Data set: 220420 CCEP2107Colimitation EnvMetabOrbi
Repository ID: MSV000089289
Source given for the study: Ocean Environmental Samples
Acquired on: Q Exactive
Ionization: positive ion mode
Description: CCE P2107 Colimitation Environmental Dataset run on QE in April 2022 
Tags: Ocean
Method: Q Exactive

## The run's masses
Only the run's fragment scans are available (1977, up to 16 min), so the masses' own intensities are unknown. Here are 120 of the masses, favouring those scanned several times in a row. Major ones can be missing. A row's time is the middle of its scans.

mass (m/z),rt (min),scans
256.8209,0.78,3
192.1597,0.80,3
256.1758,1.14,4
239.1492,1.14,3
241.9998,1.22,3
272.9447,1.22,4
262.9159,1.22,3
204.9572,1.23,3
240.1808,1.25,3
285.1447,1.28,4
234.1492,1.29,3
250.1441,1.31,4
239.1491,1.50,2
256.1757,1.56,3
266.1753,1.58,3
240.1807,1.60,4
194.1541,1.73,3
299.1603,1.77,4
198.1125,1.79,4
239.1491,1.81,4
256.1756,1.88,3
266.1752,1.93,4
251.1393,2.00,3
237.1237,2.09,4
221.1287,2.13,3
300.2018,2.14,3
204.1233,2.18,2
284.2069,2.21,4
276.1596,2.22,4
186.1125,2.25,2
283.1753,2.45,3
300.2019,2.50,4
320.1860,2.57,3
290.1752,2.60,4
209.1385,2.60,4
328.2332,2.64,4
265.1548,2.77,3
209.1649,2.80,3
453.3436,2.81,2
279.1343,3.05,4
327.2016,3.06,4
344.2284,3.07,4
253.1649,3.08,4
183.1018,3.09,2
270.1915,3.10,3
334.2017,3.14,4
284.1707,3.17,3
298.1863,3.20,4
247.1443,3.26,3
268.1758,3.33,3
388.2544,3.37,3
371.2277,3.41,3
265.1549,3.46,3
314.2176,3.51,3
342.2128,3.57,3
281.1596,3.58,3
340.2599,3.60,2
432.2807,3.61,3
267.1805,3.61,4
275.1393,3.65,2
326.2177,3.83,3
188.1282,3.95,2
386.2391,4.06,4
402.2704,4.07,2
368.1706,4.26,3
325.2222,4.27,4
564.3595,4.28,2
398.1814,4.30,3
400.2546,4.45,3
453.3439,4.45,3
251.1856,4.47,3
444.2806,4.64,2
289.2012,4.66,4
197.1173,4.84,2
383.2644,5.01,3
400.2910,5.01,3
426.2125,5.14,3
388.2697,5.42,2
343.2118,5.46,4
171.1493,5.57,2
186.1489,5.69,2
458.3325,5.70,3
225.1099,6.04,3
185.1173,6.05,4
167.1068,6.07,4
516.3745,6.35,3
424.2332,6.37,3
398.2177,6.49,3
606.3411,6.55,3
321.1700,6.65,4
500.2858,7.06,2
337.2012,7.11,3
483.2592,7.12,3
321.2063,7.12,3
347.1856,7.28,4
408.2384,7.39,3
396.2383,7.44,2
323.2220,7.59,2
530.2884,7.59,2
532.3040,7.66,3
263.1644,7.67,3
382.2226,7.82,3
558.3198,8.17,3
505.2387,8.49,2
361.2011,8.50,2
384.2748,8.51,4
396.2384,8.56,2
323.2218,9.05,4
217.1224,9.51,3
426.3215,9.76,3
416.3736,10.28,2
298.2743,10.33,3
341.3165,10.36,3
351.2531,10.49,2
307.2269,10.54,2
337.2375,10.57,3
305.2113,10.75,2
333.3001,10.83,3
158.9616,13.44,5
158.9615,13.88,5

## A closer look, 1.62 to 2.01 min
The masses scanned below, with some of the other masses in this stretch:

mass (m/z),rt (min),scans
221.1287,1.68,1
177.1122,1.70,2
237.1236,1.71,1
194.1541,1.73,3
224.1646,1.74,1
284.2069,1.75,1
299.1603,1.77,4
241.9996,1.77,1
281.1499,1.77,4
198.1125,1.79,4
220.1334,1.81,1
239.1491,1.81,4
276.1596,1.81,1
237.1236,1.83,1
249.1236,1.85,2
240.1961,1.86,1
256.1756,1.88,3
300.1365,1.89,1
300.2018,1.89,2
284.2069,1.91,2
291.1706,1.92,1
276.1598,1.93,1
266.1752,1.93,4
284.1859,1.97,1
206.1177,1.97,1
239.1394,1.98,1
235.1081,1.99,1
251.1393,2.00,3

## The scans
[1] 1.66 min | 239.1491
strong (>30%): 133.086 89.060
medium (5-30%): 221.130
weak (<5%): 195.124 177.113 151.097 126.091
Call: Likely pentaethylene glycol, OCCOCCOCCOCCOCCO (C10H22O6, [M+H]+). Estimated probability 0.83. Class: Organooxygen compounds.
Peak assignments: 89.060 C4H9O2+; 133.086 C6H13O3+
Candidates for C10H22O6 [M+H]+, with the chance of each: 83% pentaethylene glycol, OCCOCCOCCOCCOCCO; 17% other

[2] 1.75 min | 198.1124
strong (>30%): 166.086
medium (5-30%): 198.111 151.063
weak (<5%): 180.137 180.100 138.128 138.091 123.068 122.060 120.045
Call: Likely formula C10H15NO3 ([M+H]+, ion C10H16NO3+). Estimated probability 0.98.
Peak assignments: 151.063 C8H9NO2+•; 166.086 C9H12NO2+; 198.111 C10H16NO3+ precursor

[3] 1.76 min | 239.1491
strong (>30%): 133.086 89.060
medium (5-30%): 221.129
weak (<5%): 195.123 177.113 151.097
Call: Likely pentaethylene glycol, OCCOCCOCCOCCOCCO (C10H22O6, [M+H]+). Estimated probability 0.84. Class: Organooxygen compounds.
Peak assignments: 89.060 C4H9O2+; 133.086 C6H13O3+
Candidates for C10H22O6 [M+H]+, with the chance of each: 84% pentaethylene glycol, OCCOCCOCCOCCOCCO; 16% other

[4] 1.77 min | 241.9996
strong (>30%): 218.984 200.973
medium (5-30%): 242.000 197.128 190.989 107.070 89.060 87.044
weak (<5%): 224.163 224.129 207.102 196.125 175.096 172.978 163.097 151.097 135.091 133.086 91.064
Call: Likely inorganic or metal-containing ion. Estimated probability 0.80.

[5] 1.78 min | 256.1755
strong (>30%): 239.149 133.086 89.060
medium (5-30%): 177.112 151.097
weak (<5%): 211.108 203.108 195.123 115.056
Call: Appears at about the same time as scan 1, and together they fit one molecule, C10H22O6, as [M+H]+ there and [M+NH4]+ here. Best structure, with high confidence: pentaethylene glycol, OCCOCCOCCOCCOCCO (C10H22O6, [M+NH4]+). Estimated probability 0.91. Class: Organooxygen compounds.
Peak assignments: 89.060 C4H9O2+; 133.086 C6H13O3+; 151.097 C6H15O4+; 177.112 C8H17O4+; 195.123 C8H19O5+; 239.149 C10H23O6+
Candidates for C10H22O6 [M+NH4]+, with the chance of each: 91% pentaethylene glycol, OCCOCCOCCOCCOCCO; 9% other

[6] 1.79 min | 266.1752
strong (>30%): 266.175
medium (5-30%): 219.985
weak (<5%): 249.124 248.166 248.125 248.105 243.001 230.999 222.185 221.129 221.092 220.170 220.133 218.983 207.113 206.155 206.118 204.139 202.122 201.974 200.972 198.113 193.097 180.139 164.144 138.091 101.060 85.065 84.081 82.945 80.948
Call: Ion formula probably C15H24NO3+.

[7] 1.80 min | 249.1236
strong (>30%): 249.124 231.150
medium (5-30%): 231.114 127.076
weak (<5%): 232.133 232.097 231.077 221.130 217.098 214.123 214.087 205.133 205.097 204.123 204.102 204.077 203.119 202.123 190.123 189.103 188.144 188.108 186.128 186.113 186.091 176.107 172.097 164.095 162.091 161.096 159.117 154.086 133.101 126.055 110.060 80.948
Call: Composition C13H17N2O3+; not identified further.

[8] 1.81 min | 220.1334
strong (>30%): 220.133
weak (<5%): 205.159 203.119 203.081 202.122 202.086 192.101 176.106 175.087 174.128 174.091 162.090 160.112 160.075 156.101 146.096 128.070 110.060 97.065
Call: Likely formula C13H17NO2 ([M+H]+, ion C13H18NO2+). Estimated probability 0.73.
Peak assignments: 97.065 C6H9O+; 110.060 C6H8NO+; 128.070 C6H10NO2+; 146.096 C10H12N+; 156.101 C8H14NO2+; 160.075 C10H10NO+; 160.112 C11H14N+; 174.091 C11H12NO+; 174.128 C12H16N+; 202.122 C13H16NO+; 220.133 C13H18NO2+ precursor

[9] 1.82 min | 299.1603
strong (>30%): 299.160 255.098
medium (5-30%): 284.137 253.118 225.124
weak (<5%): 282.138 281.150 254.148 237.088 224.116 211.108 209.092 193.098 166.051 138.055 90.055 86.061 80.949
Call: Likely formula C14H22N2O5 ([M+H]+, ion C14H23N2O5+). Estimated probability 0.96. Class: Carboxylic acids and derivatives.
Peak assignments: 138.055 C7H8NO2+; 224.116 C11H16N2O3+•; 225.124 C11H17N2O3+; 253.118 C12H17N2O4+; 255.098 C11H15N2O5+; 284.137 C13H20N2O5+•; 299.160 C14H23N2O5+ precursor

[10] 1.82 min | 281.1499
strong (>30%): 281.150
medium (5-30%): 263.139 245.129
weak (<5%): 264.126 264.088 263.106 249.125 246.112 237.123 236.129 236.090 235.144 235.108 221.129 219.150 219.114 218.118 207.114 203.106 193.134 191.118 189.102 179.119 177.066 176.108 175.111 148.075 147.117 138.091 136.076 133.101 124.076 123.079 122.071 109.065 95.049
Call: Composition C14H21N2O4+; not identified further. Estimated probability 0.99.
Peak assignments: 95.049 C6H7O+; 177.066 C9H9N2O2+; 189.102 C11H13N2O+; 193.134 C11H17N2O+; 207.114 C11H15N2O2+; 218.118 C13H16NO2+; 219.150 C13H19N2O+; 221.129 C12H17N2O2+; 235.144 C13H19N2O2+; 237.123 C12H17N2O3+; 245.129 C14H17N2O2+; 263.139 C14H19N2O3+; 281.150 C14H21N2O4+ precursor
Candidates for C14H20N2O4 [M+H]+, with the chance of each: 16% NCCCC(NC(Cc1ccccc1)C(=O)O)C(=O)O; 9% 2,5-bis(propylamino)terephthalic acid, CCCNc1cc(C(=O)O)c(NCCC)cc1C(=O)O; 75% other

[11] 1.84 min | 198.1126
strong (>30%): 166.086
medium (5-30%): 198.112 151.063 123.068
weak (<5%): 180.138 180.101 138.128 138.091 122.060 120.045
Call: Composition C10H16NO3+; not identified further. Estimated probability 1.00.
Peak assignments: 120.045 C7H6NO+; 151.063 C8H9NO2+•; 166.086 C9H12NO2+; 198.112 C10H16NO3+ precursor

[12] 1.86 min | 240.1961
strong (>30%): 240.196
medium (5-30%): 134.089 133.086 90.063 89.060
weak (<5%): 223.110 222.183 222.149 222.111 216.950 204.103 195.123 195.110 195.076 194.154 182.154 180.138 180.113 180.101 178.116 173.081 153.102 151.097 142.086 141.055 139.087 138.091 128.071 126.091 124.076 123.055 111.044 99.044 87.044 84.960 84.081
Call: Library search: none. No formula scored well. Small ions: 142.086 C7H12NO2+, 111.044 C6H7O2+, 99.044 C5H7O2+, 89.060 C4H9O2+. Commonly read as 89.060 (polyethylene glycol unit), though other structures fit.

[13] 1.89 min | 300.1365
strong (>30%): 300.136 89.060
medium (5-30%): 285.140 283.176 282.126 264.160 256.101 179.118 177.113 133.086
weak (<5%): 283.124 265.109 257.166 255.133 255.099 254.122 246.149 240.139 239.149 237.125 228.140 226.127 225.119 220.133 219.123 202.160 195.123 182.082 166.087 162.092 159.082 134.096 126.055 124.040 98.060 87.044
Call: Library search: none. No formula scored well. Mass differences fit H2O to 282.126, HCl to 264.160. Small ions: 133.086 C6H13O3+, 89.060 C4H9O2+, 87.044 C4H7O2+. Commonly read as 133.086 (polyethylene glycol unit), 89.060 (polyethylene glycol unit), though other structures fit.

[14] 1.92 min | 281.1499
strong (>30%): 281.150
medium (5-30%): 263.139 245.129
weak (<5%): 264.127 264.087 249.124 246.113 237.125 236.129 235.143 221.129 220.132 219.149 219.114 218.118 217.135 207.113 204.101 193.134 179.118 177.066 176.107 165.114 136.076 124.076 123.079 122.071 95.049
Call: Composition C14H21N2O4+; not identified further. Estimated probability 0.99.
Peak assignments: 177.066 C9H9N2O2+; 193.134 C11H17N2O+; 207.113 C11H15N2O2+; 219.149 C13H19N2O+; 237.125 C12H17N2O3+; 245.129 C14H17N2O2+; 249.124 C13H17N2O3+; 263.139 C14H19N2O3+; 281.150 C14H21N2O4+ precursor
Candidates for C14H20N2O4 [M+H]+, with the chance of each: 16% NCCCC(NC(Cc1ccccc1)C(=O)O)C(=O)O; 9% 2,5-bis(propylamino)terephthalic acid, CCCNc1cc(C(=O)O)c(NCCC)cc1C(=O)O; 75% other

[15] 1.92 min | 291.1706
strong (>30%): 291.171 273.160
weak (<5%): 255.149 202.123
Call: [M+H]+ of C16H22N2O3; a weak lead is Procaterol, CCC(NC(C)C)C(O)c1ccc(O)c2nc(O)ccc12 or something close to it. Estimated probability 0.63.
Peak assignments: 273.160 C16H21N2O2+; 291.171 C16H23N2O3+ precursor
Candidates for C16H22N2O3 [M+H]+, with the chance of each: 39% Procaterol, CCC(NC(C)C)C(O)c1ccc(O)c2nc(O)ccc12; 3% CC1CC23NC4CCN2C(=O)CCC32C(CC(=O)C42)C1O (in silico); 58% other

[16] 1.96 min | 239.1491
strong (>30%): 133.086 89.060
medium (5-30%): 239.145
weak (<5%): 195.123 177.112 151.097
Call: Composition C10H23O6+; not identified further. Estimated probability 1.00. Class: Organooxygen compounds. May be an in-source fragment.
Peak assignments: 89.060 C4H9O2+; 133.086 C6H13O3+

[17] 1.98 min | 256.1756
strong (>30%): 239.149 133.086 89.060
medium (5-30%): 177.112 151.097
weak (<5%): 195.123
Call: This mass peaks at the same time as that of scan 1, and together they fit one molecule, C10H22O6, as [M+H]+ there and [M+NH4]+ here. Best structure, with high confidence: pentaethylene glycol, OCCOCCOCCOCCOCCO (C10H22O6, [M+NH4]+). Estimated probability 0.91. Class: Organooxygen compounds.
Peak assignments: 89.060 C4H9O2+; 133.086 C6H13O3+; 151.097 C6H15O4+; 177.112 C8H17O4+; 195.123 C8H19O5+; 239.149 C10H23O6+
Candidates for C10H22O6 [M+NH4]+, with the chance of each: 91% pentaethylene glycol, OCCOCCOCCOCCOCCO; 9% other

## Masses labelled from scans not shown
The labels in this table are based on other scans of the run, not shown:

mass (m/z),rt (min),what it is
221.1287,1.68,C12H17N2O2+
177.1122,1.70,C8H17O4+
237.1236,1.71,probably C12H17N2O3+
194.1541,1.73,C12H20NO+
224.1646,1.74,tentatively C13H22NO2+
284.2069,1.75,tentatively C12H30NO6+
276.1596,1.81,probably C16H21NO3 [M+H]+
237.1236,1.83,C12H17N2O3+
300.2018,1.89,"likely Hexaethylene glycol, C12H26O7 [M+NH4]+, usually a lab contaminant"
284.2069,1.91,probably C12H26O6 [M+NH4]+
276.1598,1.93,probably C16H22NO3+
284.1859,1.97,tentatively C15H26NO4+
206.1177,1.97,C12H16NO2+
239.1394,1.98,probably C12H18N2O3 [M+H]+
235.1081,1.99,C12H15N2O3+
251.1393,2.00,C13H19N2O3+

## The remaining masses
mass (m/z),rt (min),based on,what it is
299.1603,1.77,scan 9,probably C14H22N2O5 [M+H]+
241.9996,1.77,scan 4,probably an inorganic or metal-containing ion
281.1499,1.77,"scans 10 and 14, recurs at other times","C14H21N2O4+ (perhaps background, or a peak's tail)"
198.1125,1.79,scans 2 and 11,probably C10H15NO3 [M+H]+
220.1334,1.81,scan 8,probably C13H17NO2 [M+H]+
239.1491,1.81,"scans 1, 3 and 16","likely pentaethylene glycol, C10H22O6 [M+H]+, usually a lab contaminant"
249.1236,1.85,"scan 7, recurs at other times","probably C13H17N2O3+ (perhaps background, or a peak's tail)"
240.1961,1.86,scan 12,unassigned
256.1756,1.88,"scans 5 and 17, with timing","probably [M+NH4]+ of the molecule that gives 239.1491 (likely pentaethylene glycol), usually a lab contaminant"
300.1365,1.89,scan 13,unassigned
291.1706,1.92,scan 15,"tentatively Procaterol or an isomer, C16H22N2O3 [M+H]+"
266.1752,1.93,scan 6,tentatively C15H24NO3+

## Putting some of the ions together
- At 1.81 min, 2 masses probably come from one molecule, likely pentaethylene glycol (C10H22O6), usually a lab contaminant: 239.1491 [M+H]+ and 256.1756 [M+NH4]+.